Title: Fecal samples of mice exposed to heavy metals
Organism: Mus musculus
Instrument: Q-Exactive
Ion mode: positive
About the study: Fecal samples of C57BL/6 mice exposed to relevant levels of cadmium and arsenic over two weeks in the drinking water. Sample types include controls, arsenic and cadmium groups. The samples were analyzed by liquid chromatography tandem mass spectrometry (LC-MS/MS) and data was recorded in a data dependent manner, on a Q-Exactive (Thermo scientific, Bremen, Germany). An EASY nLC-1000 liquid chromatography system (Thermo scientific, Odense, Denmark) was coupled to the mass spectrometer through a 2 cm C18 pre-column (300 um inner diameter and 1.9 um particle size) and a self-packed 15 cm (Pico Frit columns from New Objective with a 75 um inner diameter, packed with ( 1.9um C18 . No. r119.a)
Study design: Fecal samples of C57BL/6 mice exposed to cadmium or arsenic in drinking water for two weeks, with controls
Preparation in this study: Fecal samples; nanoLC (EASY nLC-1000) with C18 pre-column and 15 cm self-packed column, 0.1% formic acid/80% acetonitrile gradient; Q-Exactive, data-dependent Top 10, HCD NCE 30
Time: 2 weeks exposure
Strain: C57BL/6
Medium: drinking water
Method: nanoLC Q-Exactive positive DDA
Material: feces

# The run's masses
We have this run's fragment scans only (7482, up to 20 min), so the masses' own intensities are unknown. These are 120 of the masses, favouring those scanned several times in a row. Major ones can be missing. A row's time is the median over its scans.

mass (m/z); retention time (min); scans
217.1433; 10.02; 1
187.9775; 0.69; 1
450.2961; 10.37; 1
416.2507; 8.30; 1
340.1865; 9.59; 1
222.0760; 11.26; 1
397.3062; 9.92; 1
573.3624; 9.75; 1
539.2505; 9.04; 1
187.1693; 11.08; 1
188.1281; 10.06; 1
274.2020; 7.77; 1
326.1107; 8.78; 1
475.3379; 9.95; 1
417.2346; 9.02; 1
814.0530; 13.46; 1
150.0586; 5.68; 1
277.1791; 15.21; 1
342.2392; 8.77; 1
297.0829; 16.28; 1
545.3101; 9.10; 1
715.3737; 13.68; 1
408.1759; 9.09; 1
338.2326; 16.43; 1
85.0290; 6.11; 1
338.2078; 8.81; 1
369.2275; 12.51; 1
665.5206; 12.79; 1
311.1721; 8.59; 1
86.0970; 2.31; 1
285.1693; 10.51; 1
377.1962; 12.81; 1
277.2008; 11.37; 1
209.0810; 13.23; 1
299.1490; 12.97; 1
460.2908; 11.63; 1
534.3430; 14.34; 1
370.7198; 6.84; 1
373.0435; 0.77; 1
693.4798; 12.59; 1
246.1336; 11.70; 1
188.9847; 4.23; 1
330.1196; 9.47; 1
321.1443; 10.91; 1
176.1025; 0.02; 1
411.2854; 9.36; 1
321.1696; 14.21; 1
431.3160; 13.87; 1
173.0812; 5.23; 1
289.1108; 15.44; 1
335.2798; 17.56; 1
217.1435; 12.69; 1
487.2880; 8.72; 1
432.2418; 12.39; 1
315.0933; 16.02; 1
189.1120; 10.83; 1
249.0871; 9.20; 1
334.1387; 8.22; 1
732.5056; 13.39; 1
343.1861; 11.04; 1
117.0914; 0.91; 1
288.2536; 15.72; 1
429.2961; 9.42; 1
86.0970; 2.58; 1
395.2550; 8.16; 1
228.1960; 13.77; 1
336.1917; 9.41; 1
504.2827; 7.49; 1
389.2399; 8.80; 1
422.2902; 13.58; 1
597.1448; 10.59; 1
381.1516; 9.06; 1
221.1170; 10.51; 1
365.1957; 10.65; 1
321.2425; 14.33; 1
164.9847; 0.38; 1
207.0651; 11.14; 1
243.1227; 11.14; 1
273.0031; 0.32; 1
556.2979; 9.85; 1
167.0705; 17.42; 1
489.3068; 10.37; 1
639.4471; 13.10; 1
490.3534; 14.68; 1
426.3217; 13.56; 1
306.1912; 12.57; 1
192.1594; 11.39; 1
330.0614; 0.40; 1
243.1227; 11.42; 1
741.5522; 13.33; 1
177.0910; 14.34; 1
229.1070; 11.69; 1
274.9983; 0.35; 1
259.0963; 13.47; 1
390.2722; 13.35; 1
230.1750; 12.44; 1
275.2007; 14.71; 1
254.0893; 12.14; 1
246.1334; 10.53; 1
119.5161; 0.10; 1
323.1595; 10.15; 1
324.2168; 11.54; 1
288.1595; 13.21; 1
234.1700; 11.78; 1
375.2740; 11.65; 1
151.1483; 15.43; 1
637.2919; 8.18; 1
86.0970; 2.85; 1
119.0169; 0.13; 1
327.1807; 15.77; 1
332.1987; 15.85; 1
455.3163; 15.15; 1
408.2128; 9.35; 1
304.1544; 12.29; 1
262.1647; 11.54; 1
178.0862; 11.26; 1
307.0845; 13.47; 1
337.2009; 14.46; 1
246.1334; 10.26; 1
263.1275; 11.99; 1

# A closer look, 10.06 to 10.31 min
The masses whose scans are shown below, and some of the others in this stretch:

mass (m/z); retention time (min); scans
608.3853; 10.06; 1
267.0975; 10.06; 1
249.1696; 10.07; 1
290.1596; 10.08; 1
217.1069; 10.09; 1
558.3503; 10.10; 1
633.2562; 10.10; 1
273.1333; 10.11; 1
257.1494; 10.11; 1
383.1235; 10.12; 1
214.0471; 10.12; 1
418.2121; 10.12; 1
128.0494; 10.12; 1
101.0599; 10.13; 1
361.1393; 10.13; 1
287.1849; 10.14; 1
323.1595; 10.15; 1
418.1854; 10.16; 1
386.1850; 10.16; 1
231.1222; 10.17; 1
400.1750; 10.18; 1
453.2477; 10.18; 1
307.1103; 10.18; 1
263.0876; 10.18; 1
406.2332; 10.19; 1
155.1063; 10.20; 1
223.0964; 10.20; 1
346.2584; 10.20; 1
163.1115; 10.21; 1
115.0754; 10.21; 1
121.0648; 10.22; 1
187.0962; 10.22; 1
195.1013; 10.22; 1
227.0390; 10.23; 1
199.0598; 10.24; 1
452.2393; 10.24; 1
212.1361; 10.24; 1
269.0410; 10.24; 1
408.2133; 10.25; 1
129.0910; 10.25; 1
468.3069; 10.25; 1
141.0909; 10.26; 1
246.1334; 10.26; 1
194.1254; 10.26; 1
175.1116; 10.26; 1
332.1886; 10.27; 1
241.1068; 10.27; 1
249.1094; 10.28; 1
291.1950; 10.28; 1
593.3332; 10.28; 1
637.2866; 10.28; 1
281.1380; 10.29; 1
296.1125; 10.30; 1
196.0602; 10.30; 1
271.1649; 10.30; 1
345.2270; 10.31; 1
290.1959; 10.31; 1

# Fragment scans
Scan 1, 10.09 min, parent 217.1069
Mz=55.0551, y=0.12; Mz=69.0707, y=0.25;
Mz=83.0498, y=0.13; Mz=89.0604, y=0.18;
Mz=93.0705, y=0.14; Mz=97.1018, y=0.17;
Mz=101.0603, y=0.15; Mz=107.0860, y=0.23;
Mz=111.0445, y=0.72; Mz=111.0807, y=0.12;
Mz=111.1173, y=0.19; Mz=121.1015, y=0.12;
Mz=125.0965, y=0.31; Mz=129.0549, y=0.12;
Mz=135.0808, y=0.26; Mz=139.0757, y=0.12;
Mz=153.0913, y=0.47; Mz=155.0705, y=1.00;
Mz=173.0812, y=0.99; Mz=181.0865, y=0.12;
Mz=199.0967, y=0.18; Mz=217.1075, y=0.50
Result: Ion formula probably C10H17O5+. Estimated probability 0.68.
Peak formulas, by exact mass:
217.1075 = C10H17O5+ (precursor)
199.0967 = C10H15O4+ (H2O lost)
181.0865 = C10H13O3+ (2 H2O lost)
173.0812 = C8H13O4+ (C2H4O lost)
155.0705 = C8H11O3+ (C2H6O2 lost)
153.0913 = C9H13O2+ (CH2O2 + H2O lost)
139.0757 = C8H11O2+ (C2H6O3 lost)
135.0808 = C9H11O+
129.0549 = C6H9O3+ (C4H8O2 lost)
125.0965 = C8H13O+ (C2H4O4 lost)
121.1015 = C9H13+ (CH4O5 lost)
111.1173 = C8H15+ (C2H2O5 lost)
111.0807 = C7H11O+ (C3H6O4 lost)
111.0445 = C6H7O2+ (C4H10O3 lost)
107.0860 = C8H11+ (C2H6O5 lost)
101.0603 = C5H9O2+ (C5H8O3 lost)
97.1018 = C7H13+ (C3H4O5 lost)
93.0705 = C7H9+ (C3H8O5 lost)
89.0604 = C4H9O2+ (C6H8O3 lost)
83.0498 = C5H7O+ (C5H10O4 lost)
69.0707 = C5H9+ (C5H8O5 lost)
55.0551 = C4H7+ (C6H10O5 lost)

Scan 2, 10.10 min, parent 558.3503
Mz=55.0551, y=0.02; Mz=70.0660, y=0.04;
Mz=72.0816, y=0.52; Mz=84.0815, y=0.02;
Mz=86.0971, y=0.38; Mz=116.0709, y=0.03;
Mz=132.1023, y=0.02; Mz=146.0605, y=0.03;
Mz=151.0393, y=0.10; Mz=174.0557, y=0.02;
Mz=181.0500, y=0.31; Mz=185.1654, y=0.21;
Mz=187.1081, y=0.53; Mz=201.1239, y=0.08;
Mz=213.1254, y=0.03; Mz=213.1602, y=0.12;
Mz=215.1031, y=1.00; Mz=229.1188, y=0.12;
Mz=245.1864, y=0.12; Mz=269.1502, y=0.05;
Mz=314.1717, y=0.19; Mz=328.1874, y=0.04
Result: C26H48N5O8+; most likely C26H47N5O8 as [M+H]+. No structure assigned. Estimated probability 1.00.
Peak formulas, by exact mass:
328.1874 = C15H26N3O5+
314.1717 = C14H24N3O5+
269.1502 = C13H21N2O4+
245.1864 = C12H25N2O3+
229.1188 = C10H17N2O4+
215.1031 = C9H15N2O4+
213.1602 = C11H21N2O2+
201.1239 = C9H17N2O3+
187.1081 = C8H15N2O3+
185.1654 = C10H21N2O+
181.0500 = C9H9O4+
151.0393 = C8H7O3+
86.0971 = C5H12N+
72.0816 = C4H10N+
70.0660 = C4H8N+

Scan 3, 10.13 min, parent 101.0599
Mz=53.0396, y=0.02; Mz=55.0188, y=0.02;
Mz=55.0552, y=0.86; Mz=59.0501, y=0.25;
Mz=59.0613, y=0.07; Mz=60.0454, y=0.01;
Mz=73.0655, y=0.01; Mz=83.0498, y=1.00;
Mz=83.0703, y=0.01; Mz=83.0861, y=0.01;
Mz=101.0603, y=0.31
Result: Composition C5H9O2+; not identified further. Estimated probability 1.00. Likely class: Lactones.
Peak formulas, by exact mass:
101.0603 = C5H9O2+ (precursor)
83.0498 = C5H7O+ (H2O lost)
59.0501 = C3H7O+ (C2H2O lost)
55.0552 = C4H7+ (CH2O2 lost)

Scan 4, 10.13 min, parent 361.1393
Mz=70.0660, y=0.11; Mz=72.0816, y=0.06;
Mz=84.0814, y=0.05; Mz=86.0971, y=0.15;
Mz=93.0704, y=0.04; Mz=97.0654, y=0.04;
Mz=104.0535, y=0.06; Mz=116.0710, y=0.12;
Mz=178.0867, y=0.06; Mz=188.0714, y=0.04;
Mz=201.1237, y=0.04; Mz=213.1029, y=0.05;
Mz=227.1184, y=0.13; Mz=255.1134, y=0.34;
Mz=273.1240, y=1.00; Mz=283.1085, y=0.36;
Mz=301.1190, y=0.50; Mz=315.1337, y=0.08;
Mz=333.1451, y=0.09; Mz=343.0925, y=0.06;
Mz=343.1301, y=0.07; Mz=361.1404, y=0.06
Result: C18H21N2O6+; most likely C18H20N2O6 as [M+H]+. No structure assigned. Estimated probability 0.79.
Peak formulas, by exact mass:
361.1404 = C18H21N2O6+ (precursor)
343.1301 = C18H19N2O5+ (H2O lost)
333.1451 = C17H21N2O5+ (CO lost)
315.1337 = C17H19N2O4+ (CH2O2 lost)
301.1190 = C16H17N2O4+ (C2H4O2 lost)
283.1085 = C16H15N2O3+ (C2H6O3 lost)
273.1240 = C15H17N2O3+ (C3H4O3 lost)
255.1134 = C15H15N2O2+ (C3H6O4 lost)
227.1184 = C14H15N2O+ (C4H6O5 lost)
213.1029 = C13H13N2O+ (C5H8O5 lost)
178.0867 = C10H12NO2+ (C8H9NO4 lost)
116.0710 = C5H10NO2+
97.0654 = C6H9O+
93.0704 = C7H9+
86.0971 = C5H12N+
84.0814 = C5H10N+
72.0816 = C4H10N+
70.0660 = C4H8N+

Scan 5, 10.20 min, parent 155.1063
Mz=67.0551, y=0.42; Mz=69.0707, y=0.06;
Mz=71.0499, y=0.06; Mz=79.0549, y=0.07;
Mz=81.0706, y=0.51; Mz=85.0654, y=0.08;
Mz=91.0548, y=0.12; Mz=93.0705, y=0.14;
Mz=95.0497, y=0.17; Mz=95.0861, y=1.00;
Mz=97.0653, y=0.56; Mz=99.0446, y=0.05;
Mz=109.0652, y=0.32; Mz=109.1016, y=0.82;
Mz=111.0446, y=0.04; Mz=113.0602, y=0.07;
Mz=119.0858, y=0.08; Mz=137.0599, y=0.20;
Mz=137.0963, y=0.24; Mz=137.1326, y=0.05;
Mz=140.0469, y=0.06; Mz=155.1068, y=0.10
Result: C9H15O2+; most likely C9H14O2 as [M+H]+. No structure assigned. Estimated probability 0.82.
Candidates for C9H14O2 [M+H]+, with the chance of each:
5-pent-1-enyloxolan-2-one, CCCC=CC1CCC(=O)O1 (0.21)
something else (0.79)
Peak formulas, by exact mass:
155.1068 = C9H15O2+ (precursor)
137.0963 = C9H13O+ (H2O lost)
119.0858 = C9H11+ (2 H2O lost)
113.0602 = C6H9O2+ (C3H6 lost)
111.0446 = C6H7O2+ (C3H8 lost)
109.1016 = C8H13+ (CH2O2 lost)
109.0652 = C7H9O+ (C2H6O lost)
99.0446 = C5H7O2+ (C4H8 lost)
97.0653 = C6H9O+ (C3H6O lost)
95.0861 = C7H11+ (C2H4O2 lost)
95.0497 = C6H7O+ (C3H8O lost)
93.0705 = C7H9+ (C2H6O2 lost)
91.0548 = C7H7+
85.0654 = C5H9O+ (C4H6O lost)
81.0706 = C6H9+ (C3H6O2 lost)
79.0549 = C6H7+ (C3H8O2 lost)
71.0499 = C4H7O+ (C5H8O lost)
69.0707 = C5H9+ (C4H6O2 lost)
67.0551 = C5H7+ (C4H8O2 lost)

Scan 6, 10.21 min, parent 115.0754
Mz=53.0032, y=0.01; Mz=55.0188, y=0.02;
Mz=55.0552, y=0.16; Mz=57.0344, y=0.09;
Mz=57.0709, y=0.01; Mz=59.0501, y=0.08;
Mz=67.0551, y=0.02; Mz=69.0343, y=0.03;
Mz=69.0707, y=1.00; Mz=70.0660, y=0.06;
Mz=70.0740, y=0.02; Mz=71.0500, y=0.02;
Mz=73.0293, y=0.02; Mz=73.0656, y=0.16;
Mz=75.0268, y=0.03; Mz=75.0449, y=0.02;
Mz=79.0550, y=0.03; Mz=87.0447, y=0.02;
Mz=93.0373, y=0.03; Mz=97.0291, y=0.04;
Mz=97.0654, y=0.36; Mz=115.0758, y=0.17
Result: Composition C6H11O2+; not identified further. Estimated probability 1.00. Likely class: Lactones.
Peak formulas, by exact mass:
115.0758 = C6H11O2+ (precursor)
97.0654 = C6H9O+ (H2O lost)
73.0656 = C4H9O+ (C2H2O lost)
69.0707 = C5H9+ (CH2O2 lost)
59.0501 = C3H7O+ (C3H4O lost)
57.0344 = C3H5O+ (C3H6O lost)
55.0552 = C4H7+ (C2H4O2 lost)

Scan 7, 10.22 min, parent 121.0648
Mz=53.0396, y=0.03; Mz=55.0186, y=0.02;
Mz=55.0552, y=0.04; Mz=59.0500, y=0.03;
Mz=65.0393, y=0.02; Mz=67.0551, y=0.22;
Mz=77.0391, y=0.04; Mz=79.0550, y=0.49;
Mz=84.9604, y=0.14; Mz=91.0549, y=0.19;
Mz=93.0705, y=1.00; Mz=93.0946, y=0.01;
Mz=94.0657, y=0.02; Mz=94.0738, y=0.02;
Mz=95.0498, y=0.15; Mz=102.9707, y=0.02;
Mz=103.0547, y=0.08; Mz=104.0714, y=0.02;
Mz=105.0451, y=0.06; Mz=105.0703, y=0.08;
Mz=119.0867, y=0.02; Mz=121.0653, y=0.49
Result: Composition C8H9O+; not identified further. May be an in-source fragment. Estimated probability 1.00.
Peak formulas, by exact mass:
121.0653 = C8H9O+ (precursor)
103.0547 = C8H7+ (H2O lost)
95.0498 = C6H7O+ (C2H2 lost)
93.0705 = C7H9+ (CO lost)
91.0549 = C7H7+ (CH2O lost)
79.0550 = C6H7+ (C2H2O lost)
67.0551 = C5H7+ (C3H2O lost)
55.0552 = C4H7+ (C4H2O lost)

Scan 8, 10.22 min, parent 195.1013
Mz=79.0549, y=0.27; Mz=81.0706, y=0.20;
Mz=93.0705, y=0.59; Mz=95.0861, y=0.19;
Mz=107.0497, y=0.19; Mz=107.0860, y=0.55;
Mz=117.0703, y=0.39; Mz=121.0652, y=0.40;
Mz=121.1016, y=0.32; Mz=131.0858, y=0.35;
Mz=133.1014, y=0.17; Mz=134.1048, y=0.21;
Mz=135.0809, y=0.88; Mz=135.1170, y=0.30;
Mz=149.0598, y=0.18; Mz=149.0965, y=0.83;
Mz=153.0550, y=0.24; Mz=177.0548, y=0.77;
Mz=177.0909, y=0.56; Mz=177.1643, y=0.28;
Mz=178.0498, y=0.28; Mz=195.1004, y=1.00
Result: Mass differences fit H2O to 177.0909, CH2O2 to 149.0965, C2H4O2 to 135.0809, CH2O2 + H2O to 131.0858. Small ions: 135.1170 C10H15+, 133.1014 C10H13+, 131.0858 C10H11+, 121.1016 C9H13+, 117.0703 C9H9+, 107.0860 C8H11+, 107.0497 C7H7O+, 95.0861 C7H11+, 93.0705 C7H9+, 81.0706 C6H9+, 79.0549 C6H7+.

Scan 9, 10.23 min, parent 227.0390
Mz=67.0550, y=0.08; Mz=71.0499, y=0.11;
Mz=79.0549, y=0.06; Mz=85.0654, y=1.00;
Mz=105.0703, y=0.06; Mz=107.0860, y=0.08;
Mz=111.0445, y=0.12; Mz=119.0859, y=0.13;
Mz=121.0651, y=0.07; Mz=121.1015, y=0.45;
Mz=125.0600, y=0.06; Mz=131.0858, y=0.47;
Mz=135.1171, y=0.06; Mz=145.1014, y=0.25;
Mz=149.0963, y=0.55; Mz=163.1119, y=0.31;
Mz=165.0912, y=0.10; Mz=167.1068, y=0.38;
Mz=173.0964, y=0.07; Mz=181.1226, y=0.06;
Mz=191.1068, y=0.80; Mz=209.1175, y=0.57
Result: Small ions: 131.0858 C10H11+, 119.0859 C9H11+, 107.0860 C8H11+, 105.0703 C8H9+, 85.0654 C5H9O+, 79.0549 C6H7+, 71.0499 C4H7O+, 67.0550 C5H7+.

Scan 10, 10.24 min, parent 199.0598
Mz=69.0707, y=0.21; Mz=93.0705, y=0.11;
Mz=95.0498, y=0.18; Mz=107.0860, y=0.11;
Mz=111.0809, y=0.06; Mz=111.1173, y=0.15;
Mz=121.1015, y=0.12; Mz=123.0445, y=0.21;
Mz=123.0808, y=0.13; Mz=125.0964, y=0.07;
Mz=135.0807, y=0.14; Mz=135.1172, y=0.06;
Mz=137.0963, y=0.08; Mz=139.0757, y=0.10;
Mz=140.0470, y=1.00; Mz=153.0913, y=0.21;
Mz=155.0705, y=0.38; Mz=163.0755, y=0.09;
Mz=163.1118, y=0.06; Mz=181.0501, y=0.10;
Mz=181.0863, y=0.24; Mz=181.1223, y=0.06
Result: [M+H]+ of C9H10O5; best candidate, uncertain: Syringic acid, COc1cc(C(=O)O)cc(OC)c1O. Estimated probability 0.58. Likely class: Benzene and substituted derivatives.
Candidates for C9H10O5 [M+H]+, with the chance of each:
Syringic acid, COc1cc(C(=O)O)cc(OC)c1O (0.58)
3-Hydroxy-4,5-dimethoxybenzoic acid, COc1cc(C(=O)O)cc(O)c1OC (0.18)
something else (0.24)
Peak formulas, by exact mass:
181.0501 = C9H9O4+ (H2O lost)
155.0705 = C8H11O3+ (CO2 lost)
140.0470 = C7H8O3+•
123.0445 = C7H7O2+ (C2H4O3 lost)
111.0809 = C7H11O+ (C2O4 lost)
95.0498 = C6H7O+ (C3H4O4 lost)
93.0705 = C7H9+ (C2H2O5 lost)
69.0707 = C5H9+ (C4H2O5 lost)

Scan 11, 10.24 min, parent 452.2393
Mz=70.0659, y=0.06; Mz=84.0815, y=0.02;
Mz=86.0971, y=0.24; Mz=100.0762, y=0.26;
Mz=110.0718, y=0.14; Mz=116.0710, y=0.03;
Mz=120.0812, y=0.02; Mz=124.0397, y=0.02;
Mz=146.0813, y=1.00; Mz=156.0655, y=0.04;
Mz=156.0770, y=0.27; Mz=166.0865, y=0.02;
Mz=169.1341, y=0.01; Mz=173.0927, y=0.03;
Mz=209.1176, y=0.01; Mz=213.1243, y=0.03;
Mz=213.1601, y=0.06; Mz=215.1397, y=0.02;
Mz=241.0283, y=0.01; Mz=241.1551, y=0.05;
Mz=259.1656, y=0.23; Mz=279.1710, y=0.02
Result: C22H34N3O7+; most likely C22H33N3O7 as [M+H]+. No structure assigned. Estimated probability 0.78.
Peak formulas, by exact mass:
259.1656 = C12H23N2O4+ (C10H11NO3 lost)
241.1551 = C12H21N2O3+
213.1601 = C11H21N2O2+
156.0770 = C6H10N3O2+
146.0813 = C6H12NO3+
110.0718 = C5H8N3+
100.0762 = C5H10NO+
86.0971 = C5H12N+
70.0659 = C4H8N+

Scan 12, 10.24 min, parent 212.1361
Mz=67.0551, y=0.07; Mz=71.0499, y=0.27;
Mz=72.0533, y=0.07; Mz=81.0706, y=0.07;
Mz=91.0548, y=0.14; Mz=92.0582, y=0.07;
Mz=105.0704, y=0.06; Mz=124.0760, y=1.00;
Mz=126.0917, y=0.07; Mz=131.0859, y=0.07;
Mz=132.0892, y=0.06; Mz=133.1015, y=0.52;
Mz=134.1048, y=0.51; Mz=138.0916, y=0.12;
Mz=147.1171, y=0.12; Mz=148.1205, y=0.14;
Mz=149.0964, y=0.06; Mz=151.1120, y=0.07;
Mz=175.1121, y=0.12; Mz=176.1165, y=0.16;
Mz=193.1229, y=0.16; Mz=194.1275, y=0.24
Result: Composition C12H19O3+; not identified further. What was isolated is the M+1 isotope of that ion.

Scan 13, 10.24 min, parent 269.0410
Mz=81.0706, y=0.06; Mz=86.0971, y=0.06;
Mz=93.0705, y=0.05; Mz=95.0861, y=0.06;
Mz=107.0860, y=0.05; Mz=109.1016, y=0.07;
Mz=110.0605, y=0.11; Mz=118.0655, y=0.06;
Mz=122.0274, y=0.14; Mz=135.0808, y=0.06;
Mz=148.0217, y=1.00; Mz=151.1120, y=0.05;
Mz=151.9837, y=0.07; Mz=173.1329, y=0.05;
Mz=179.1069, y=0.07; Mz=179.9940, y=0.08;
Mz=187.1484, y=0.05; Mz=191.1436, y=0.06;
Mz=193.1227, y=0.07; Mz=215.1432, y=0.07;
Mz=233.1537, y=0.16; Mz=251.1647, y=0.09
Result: C11H13N2O2S2+; most likely C11H12N2O2S2 as [M+H]+. No structure assigned. Estimated probability 0.78.
Peak formulas, by exact mass:
179.9940 = C8H6NS2+ (C3H7NO2 lost)
151.9837 = C3H6NO2S2+ (C8H7N lost)
148.0217 = C8H6NS+ (C3H7NO2S lost)
135.0808 = C9H11O+ (C2H2N2OS2 lost)
122.0274 = C3H8NO2S+ (C8H5NS lost)
118.0655 = C8H8N+ (C3H5NO2S2 lost)
110.0605 = C6H8NO+ (C5H5NOS2 lost)
109.1016 = C8H13+ (C3N2O2S2 lost)
107.0860 = C8H11+ (C3H2N2O2S2 lost)
95.0861 = C7H11+ (C4H2N2O2S2 lost)
93.0705 = C7H9+ (C4H4N2O2S2 lost)
81.0706 = C6H9+ (C5H4N2O2S2 lost)

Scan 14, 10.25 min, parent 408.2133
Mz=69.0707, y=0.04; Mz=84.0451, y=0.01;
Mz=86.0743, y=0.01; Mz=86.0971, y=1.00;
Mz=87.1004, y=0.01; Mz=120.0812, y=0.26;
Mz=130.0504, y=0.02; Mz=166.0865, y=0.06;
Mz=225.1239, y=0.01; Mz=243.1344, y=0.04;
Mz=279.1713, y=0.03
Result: C20H30N3O6+; most likely C20H29N3O6 as [M+H]+. No structure assigned. Estimated probability 0.99.
Candidates for C20H29N3O6 [M+H]+, with the chance of each:
CC(C)CC(NC(=O)CCC(N)C(=O)O)C(=O)NC(Cc1ccccc1)C(=O)O (in silico) (0.20)
CCC(C)C(NC(=O)CCC(N)C(=O)O)C(=O)NC(Cc1ccccc1)C(=O)O (0.12)
something else (0.68)
Peak formulas, by exact mass:
243.1344 = C11H19N2O4+ (C9H11NO2 lost)
166.0865 = C9H12NO2+
120.0812 = C8H10N+
86.0971 = C5H12N+

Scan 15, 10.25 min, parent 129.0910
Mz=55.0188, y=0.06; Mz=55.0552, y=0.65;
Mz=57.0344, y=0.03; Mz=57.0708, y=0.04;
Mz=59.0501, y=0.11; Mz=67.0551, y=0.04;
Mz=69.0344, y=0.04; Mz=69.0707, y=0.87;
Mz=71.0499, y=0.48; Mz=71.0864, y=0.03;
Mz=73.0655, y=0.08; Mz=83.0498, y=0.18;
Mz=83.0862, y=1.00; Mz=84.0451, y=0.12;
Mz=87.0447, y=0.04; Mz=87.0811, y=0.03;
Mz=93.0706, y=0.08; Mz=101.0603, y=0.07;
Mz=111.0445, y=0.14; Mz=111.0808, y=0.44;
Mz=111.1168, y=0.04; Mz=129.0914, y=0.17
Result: C7H13O2+; most likely C7H12O2 as [M+H]+. No structure assigned. Estimated probability 0.91.
Peak formulas, by exact mass:
129.0914 = C7H13O2+ (precursor)
111.0808 = C7H11O+ (H2O lost)
101.0603 = C5H9O2+ (C2H4 lost)
93.0706 = C7H9+ (2 H2O lost)
83.0862 = C6H11+ (CH2O2 lost)
83.0498 = C5H7O+ (C2H6O lost)
73.0655 = C4H9O+ (C3H4O lost)
71.0499 = C4H7O+ (C3H6O lost)
69.0707 = C5H9+ (C2H4O2 lost)
59.0501 = C3H7O+ (C4H6O lost)
57.0708 = C4H9+ (C3H4O2 lost)
55.0552 = C4H7+ (C3H6O2 lost)
55.0188 = C3H3O+ (C4H10O lost)

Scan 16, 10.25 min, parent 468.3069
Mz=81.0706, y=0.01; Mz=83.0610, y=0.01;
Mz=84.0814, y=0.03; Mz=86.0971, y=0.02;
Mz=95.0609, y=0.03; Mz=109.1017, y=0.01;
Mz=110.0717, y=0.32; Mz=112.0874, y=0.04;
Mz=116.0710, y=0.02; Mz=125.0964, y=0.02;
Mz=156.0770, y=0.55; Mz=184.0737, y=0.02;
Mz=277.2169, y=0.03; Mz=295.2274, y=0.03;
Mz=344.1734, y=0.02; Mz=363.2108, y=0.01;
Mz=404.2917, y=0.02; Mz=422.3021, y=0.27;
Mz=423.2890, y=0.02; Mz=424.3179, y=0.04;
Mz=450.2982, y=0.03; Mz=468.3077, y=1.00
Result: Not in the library, but it fragments like *NC(Cc1cnc[nH]1)C(=O)O with * = one 13:1 alkyl chain offset by +132.0423 = +C5H8O4. That gives C24H41N3O6 ([M+H]+). Treat the relationship as a lead only.
Peak formulas, by exact mass:
468.3077 = C24H42N3O6+ (precursor)
424.3179 = C23H42N3O4+ (CO2 lost)
422.3021 = C23H40N3O4+ (CH2O2 lost)
156.0770 = C6H10N3O2+
112.0874 = C5H10N3+
110.0717 = C5H8N3+
95.0609 = C5H7N2+
84.0814 = C5H10N+
83.0610 = C4H7N2+

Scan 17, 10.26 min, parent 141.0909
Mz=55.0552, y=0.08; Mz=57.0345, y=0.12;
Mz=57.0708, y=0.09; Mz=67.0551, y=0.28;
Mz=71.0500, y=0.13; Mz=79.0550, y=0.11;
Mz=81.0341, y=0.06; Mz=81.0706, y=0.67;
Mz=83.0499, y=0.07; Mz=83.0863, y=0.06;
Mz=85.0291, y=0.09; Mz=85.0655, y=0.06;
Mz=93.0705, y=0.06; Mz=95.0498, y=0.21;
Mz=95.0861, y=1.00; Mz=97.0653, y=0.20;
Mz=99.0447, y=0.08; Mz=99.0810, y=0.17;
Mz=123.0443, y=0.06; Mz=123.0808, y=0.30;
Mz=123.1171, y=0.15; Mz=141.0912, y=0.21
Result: Composition C8H13O2+; not identified further. Estimated probability 1.00.
Peak formulas, by exact mass:
141.0912 = C8H13O2+ (precursor)
123.0808 = C8H11O+ (H2O lost)
99.0810 = C6H11O+ (C2H2O lost)
99.0447 = C5H7O2+ (C3H6 lost)
97.0653 = C6H9O+ (C2H4O lost)
95.0861 = C7H11+ (CH2O2 lost)
95.0498 = C6H7O+ (C2H6O lost)
93.0705 = C7H9+ (CH4O2 lost)
85.0655 = C5H9O+ (C3H4O lost)
85.0291 = C4H5O2+ (C4H8 lost)
83.0863 = C6H11+ (C2H2O2 lost)
83.0499 = C5H7O+ (C3H6O lost)
81.0706 = C6H9+ (C2H4O2 lost)
81.0341 = C5H5O+ (C3H8O lost)
79.0550 = C6H7+ (C2H6O2 lost)
71.0500 = C4H7O+ (C4H6O lost)
67.0551 = C5H7+ (C3H6O2 lost)
57.0708 = C4H9+ (C4H4O2 lost)
57.0345 = C3H5O+ (C5H8O lost)
55.0552 = C4H7+ (C4H6O2 lost)

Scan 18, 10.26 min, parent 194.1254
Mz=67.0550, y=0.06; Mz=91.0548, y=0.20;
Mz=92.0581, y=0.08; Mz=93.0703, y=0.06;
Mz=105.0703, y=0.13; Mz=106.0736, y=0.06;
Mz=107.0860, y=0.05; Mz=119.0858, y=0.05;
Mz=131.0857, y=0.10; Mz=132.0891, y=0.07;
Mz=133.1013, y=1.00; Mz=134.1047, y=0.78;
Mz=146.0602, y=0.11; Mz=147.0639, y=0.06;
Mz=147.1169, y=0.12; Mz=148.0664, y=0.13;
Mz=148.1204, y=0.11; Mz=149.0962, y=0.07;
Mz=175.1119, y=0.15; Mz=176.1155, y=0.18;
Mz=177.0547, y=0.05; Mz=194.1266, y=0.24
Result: [M+H-H2O]+ of C12H18O3; probably Jasmonic acid, CCC=CCC1C(=O)CCC1CC(=O)O or a near isomer. What was isolated is the M+1 isotope of that ion. Estimated probability 0.75.

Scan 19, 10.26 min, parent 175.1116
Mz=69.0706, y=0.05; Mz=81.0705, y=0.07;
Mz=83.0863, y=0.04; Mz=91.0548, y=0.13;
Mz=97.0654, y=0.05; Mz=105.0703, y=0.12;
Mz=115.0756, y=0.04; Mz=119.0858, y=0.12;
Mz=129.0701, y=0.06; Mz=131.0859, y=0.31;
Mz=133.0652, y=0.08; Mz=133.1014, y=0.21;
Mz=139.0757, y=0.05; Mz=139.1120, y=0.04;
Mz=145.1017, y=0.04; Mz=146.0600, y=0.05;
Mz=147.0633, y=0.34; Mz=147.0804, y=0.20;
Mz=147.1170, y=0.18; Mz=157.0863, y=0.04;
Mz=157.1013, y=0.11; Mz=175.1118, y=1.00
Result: Composition C12H15O+; not identified further. Estimated probability 1.00.
Peak formulas, by exact mass:
175.1118 = C12H15O+ (precursor)
157.1013 = C12H13+ (H2O lost)
147.1170 = C11H15+ (CO lost)
147.0804 = C10H11O+ (C2H4 lost)
145.1017 = C11H13+ (CH2O lost)
133.1014 = C10H13+ (C2H2O lost)
133.0652 = C9H9O+ (C3H6 lost)
131.0859 = C10H11+ (C2H4O lost)
129.0701 = C10H9+ (C2H6O lost)
119.0858 = C9H11+ (C3H4O lost)
105.0703 = C8H9+ (C4H6O lost)
97.0654 = C6H9O+ (C6H6 lost)
91.0548 = C7H7+ (C5H8O lost)
83.0863 = C6H11+ (C6H4O lost)
81.0705 = C6H9+ (C6H6O lost)
69.0706 = C5H9+ (C7H6O lost)

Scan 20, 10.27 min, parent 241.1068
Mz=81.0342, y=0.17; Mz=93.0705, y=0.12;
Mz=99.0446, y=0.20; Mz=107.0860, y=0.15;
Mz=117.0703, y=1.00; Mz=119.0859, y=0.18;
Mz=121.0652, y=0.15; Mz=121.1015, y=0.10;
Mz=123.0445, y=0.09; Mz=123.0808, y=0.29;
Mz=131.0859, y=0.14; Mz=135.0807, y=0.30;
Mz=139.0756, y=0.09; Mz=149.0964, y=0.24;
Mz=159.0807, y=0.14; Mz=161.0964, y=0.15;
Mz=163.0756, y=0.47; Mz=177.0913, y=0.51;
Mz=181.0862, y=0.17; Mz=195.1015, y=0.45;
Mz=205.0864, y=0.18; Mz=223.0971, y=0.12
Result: C12H17O5+; most likely C12H16O5 as [M+H]+. No structure assigned. Estimated probability 0.92.
Candidates for C12H16O5 [M+H]+, with the chance of each:
2-carboxyethyl-5-furanpentanoic acid, O=C(O)CCCCc1ccc(CCC(=O)O)o1 (0.18)
3-methyl-5-carboxypropyl-2-furanpropanoic acid, Cc1cc(CCCC(=O)O)oc1CCC(=O)O (0.04)
something else (0.78)
Peak formulas, by exact mass:
223.0971 = C12H15O4+ (H2O lost)
205.0864 = C12H13O3+ (2 H2O lost)
195.1015 = C11H15O3+ (CH2O2 lost)
181.0862 = C10H13O3+ (C2H4O2 lost)
177.0913 = C11H13O2+ (CH2O2 + H2O lost)
163.0756 = C10H11O2+ (C2H6O3 lost)
161.0964 = C11H13O+ (CH4O4 lost)
159.0807 = C11H11O+
149.0964 = C10H13O+ (C2H4O4 lost)
139.0756 = C8H11O2+ (C4H6O3 lost)
135.0807 = C9H11O+ (C3H6O4 lost)
131.0859 = C10H11+ (C2H6O5 lost)
123.0808 = C8H11O+ (C4H6O4 lost)
123.0445 = C7H7O2+ (C5H10O3 lost)
121.1015 = C9H13+ (C3H4O5 lost)
121.0652 = C8H9O+ (C4H8O4 lost)
119.0859 = C9H11+ (C3H6O5 lost)
117.0703 = C9H9+ (C3H8O5 lost)
107.0860 = C8H11+ (C4H6O5 lost)
99.0446 = C5H7O2+ (C7H10O3 lost)
93.0705 = C7H9+ (C5H8O5 lost)
81.0342 = C5H5O+ (C7H12O4 lost)

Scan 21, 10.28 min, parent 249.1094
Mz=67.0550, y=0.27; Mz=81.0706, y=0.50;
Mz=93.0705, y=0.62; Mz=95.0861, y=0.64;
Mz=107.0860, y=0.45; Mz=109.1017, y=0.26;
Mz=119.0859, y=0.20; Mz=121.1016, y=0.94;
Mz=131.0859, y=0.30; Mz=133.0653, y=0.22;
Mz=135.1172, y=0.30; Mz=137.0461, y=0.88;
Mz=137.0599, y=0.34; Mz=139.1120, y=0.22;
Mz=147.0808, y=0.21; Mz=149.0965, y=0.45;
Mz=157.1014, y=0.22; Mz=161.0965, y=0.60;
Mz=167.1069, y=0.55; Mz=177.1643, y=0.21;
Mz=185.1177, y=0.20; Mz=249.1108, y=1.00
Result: C12H18NaO4+; most likely C12H18O4 as [M+Na]+. No structure assigned. This ion alone may not settle the call. Estimated probability 0.79.
Peak formulas, by exact mass:
249.1108 = C12H18NaO4+ (precursor)
185.1177 = C10H17O3+ (C2HNaO lost)
167.1069 = C10H15O2+ (C2H3NaO2 lost)
161.0965 = C11H13O+
157.1014 = C12H13+
149.0965 = C10H13O+ (C2H5NaO3 lost)
147.0808 = C10H11O+
139.1120 = C9H15O+ (C3H3NaO3 lost)
137.0599 = C8H9O2+ (C4H9NaO2 lost)
135.1172 = C10H15+ (C2H3NaO4 lost)
133.0653 = C9H9O+
131.0859 = C10H11+
121.1016 = C9H13+ (C3H5NaO4 lost)
119.0859 = C9H11+ (C3H7NaO4 lost)
109.1017 = C8H13+ (C4H5NaO4 lost)
107.0860 = C8H11+ (C4H7NaO4 lost)
95.0861 = C7H11+ (C5H7NaO4 lost)
93.0705 = C7H9+ (C5H9NaO4 lost)
81.0706 = C6H9+ (C6H9NaO4 lost)
67.0550 = C5H7+ (C7H11NaO4 lost)

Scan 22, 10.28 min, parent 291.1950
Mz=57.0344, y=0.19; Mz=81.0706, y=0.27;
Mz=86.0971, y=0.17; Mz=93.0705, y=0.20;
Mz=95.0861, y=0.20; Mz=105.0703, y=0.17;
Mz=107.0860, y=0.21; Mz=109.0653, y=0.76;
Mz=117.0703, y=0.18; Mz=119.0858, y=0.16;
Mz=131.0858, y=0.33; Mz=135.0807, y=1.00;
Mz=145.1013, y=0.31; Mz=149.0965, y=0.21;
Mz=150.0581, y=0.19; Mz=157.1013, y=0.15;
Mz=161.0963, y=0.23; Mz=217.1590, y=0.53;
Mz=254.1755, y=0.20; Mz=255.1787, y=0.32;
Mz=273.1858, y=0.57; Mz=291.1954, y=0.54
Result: Mass differences fit H2O to 273.1858. Small ions: 157.1013 C12H13+, 145.1013 C11H13+, 131.0858 C10H11+, 119.0858 C9H11+, 117.0703 C9H9+, 107.0860 C8H11+, 105.0703 C8H9+, 95.0861 C7H11+, 93.0705 C7H9+, 86.0971 C5H12N+, 81.0706 C6H9+, 57.0344 C3H5O+.

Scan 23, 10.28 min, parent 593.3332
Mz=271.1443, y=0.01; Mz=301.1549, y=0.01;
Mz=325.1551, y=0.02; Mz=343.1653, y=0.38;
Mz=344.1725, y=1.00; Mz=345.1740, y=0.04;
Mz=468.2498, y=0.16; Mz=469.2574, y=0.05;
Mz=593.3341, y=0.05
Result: C33H45N4O6+; most likely C33H44N4O6 as [M+H]+. No structure assigned. Estimated probability 0.74. Likely class: Tetrapyrroles and derivatives.
Candidates for C33H44N4O6 [M+H]+, with the chance of each:
CCC1=C(C)C(Cc2[nH]c(C=C3N=C(CC4NC(=O)C(C)C4CC)C(C)=C3CCC(=O)O)c(CCC(=O)O)c2C)NC1=O (in silico) (0.16)
something else (0.84)
Peak formulas, by exact mass:
593.3341 = C33H45N4O6+ (precursor)
468.2498 = C26H34N3O5+ (C7H11NO lost)
344.1725 = C19H24N2O4+•
343.1653 = C19H23N2O4+

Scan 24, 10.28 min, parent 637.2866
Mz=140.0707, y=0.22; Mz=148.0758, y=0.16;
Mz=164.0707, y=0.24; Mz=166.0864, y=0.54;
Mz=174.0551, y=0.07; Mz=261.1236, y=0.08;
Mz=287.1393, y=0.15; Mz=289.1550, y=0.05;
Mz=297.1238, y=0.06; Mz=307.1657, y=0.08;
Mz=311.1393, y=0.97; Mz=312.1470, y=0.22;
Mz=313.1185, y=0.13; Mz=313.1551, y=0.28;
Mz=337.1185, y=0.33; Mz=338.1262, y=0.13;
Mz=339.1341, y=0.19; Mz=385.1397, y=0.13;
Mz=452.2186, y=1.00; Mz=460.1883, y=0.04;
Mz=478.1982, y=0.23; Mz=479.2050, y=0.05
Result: C33H41N4O9+; most likely C33H40N4O9 as [M+H]+. No structure assigned. Estimated probability 0.91.
Candidates for C33H40N4O9 [M+H]+, with the chance of each:
CC1=C(CCC(=O)O)C(=Cc2[nH]c(CC3NC(=O)C(C(O)CO)=C3C)c(C)c2CCC(=O)O)N=C1C=C1NC(=O)C(C)=C1CCO (in silico) (0.06)
Cc1c(C=O)[nH]c(Cc2[nH]c3c(c2C)C(=O)C(C(=O)O)C3c2[nH]c(CC3NC(=O)C(CO)C3C)c(C)c2CCC(=O)O)c1CCO (in silico) (0.04)
something else (0.90)
Peak formulas, by exact mass:
479.2050 = C23H31N2O9+ (C10H10N2 lost)
478.1982 = C26H28N3O6+ (C7H13NO3 lost)
460.1883 = C26H26N3O5+ (C7H15NO4 lost)
452.2186 = C25H30N3O5+ (C8H11NO4 lost)
385.1397 = C20H21N2O6+
339.1341 = C19H19N2O4+
338.1262 = C16H20NO7+
337.1185 = C19H17N2O4+
313.1551 = C18H21N2O3+
313.1185 = C17H17N2O4+
312.1470 = C15H22NO6+
311.1393 = C18H19N2O3+
307.1657 = C16H23N2O4+
297.1238 = C17H17N2O3+
289.1550 = C16H21N2O3+
287.1393 = C16H19N2O3+
261.1236 = C14H17N2O3+
174.0551 = C10H8NO2+
166.0864 = C9H12NO2+
164.0707 = C9H10NO2+
148.0758 = C9H10NO+
140.0707 = C7H10NO2+

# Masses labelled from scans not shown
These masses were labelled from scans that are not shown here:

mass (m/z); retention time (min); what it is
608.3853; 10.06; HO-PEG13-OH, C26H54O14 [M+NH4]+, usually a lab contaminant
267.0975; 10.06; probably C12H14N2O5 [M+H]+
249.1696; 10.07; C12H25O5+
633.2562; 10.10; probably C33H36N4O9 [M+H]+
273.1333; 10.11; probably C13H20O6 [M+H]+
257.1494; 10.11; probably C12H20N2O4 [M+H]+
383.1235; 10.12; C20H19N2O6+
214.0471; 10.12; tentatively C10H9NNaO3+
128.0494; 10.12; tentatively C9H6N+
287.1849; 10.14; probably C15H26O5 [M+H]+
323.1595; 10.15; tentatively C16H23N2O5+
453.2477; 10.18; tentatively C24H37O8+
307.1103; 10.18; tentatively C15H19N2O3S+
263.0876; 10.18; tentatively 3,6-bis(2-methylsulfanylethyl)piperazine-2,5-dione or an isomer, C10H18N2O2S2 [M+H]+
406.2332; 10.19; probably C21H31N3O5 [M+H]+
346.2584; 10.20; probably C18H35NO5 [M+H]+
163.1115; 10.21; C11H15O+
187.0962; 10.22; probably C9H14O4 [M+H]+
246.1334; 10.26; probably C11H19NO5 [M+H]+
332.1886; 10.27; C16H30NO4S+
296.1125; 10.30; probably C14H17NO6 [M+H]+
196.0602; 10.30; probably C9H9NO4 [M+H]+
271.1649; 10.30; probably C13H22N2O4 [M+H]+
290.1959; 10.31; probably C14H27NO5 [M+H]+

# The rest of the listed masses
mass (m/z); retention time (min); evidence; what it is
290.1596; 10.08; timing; probably [M+NH4]+ of the molecule that gives 273.1333 (C13H20O6)
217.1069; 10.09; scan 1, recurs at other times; tentatively C10H17O5+ (perhaps background, or a peak's tail)
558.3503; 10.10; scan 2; probably C26H47N5O8 [M+H]+
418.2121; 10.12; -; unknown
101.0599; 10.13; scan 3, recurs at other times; C5H9O2+ (perhaps background, or a peak's tail)
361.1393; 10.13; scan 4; probably C18H20N2O6 [M+H]+
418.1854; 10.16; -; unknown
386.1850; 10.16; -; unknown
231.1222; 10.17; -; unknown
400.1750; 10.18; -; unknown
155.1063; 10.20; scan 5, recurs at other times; probably C9H14O2 [M+H]+ (perhaps background, or a peak's tail)
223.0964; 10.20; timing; probably [M+H-H2O]+ of the molecule that gives 241.1068 (C12H16O5)
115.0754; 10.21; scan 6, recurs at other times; C6H11O2+ (perhaps background, or a peak's tail)
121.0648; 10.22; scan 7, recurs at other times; C8H9O+ (perhaps background, or a peak's tail)
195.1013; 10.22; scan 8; unknown
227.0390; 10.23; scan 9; unknown
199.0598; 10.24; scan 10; tentatively Syringic acid, C9H10O5 [M+H]+
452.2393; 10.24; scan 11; probably C22H33N3O7 [M+H]+
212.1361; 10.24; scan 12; perhaps an isotope peak of C12H19O3+
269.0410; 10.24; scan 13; probably C11H12N2O2S2 [M+H]+
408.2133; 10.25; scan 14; probably C20H29N3O6 [M+H]+
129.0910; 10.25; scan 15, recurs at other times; probably C7H12O2 [M+H]+ (perhaps background, or a peak's tail)
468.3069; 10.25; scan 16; probably C24H41N3O6 [M+H]+
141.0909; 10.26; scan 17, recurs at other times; C8H13O2+ (perhaps background, or a peak's tail)
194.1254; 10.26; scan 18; perhaps an isotope peak of C12H17O2+
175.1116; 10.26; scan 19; C12H15O+
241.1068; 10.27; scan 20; probably C12H16O5 [M+H]+
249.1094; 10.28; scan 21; probably C12H18O4 [M+Na]+
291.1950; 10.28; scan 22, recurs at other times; unknown (perhaps background, or a peak's tail)
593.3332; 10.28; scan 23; probably C33H44N4O6 [M+H]+
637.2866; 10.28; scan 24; probably C33H40N4O9 [M+H]+
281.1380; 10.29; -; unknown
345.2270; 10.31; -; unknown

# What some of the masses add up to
- At 10.11 min, 2 masses probably come from one molecule, C13H20O6: 273.1333 [M+H]+ and 290.1596 [M+NH4]+.
- At 10.27 min, 2 masses probably come from one molecule, C12H16O5: 241.1068 [M+H]+ and 223.0964 [M+H-H2O]+.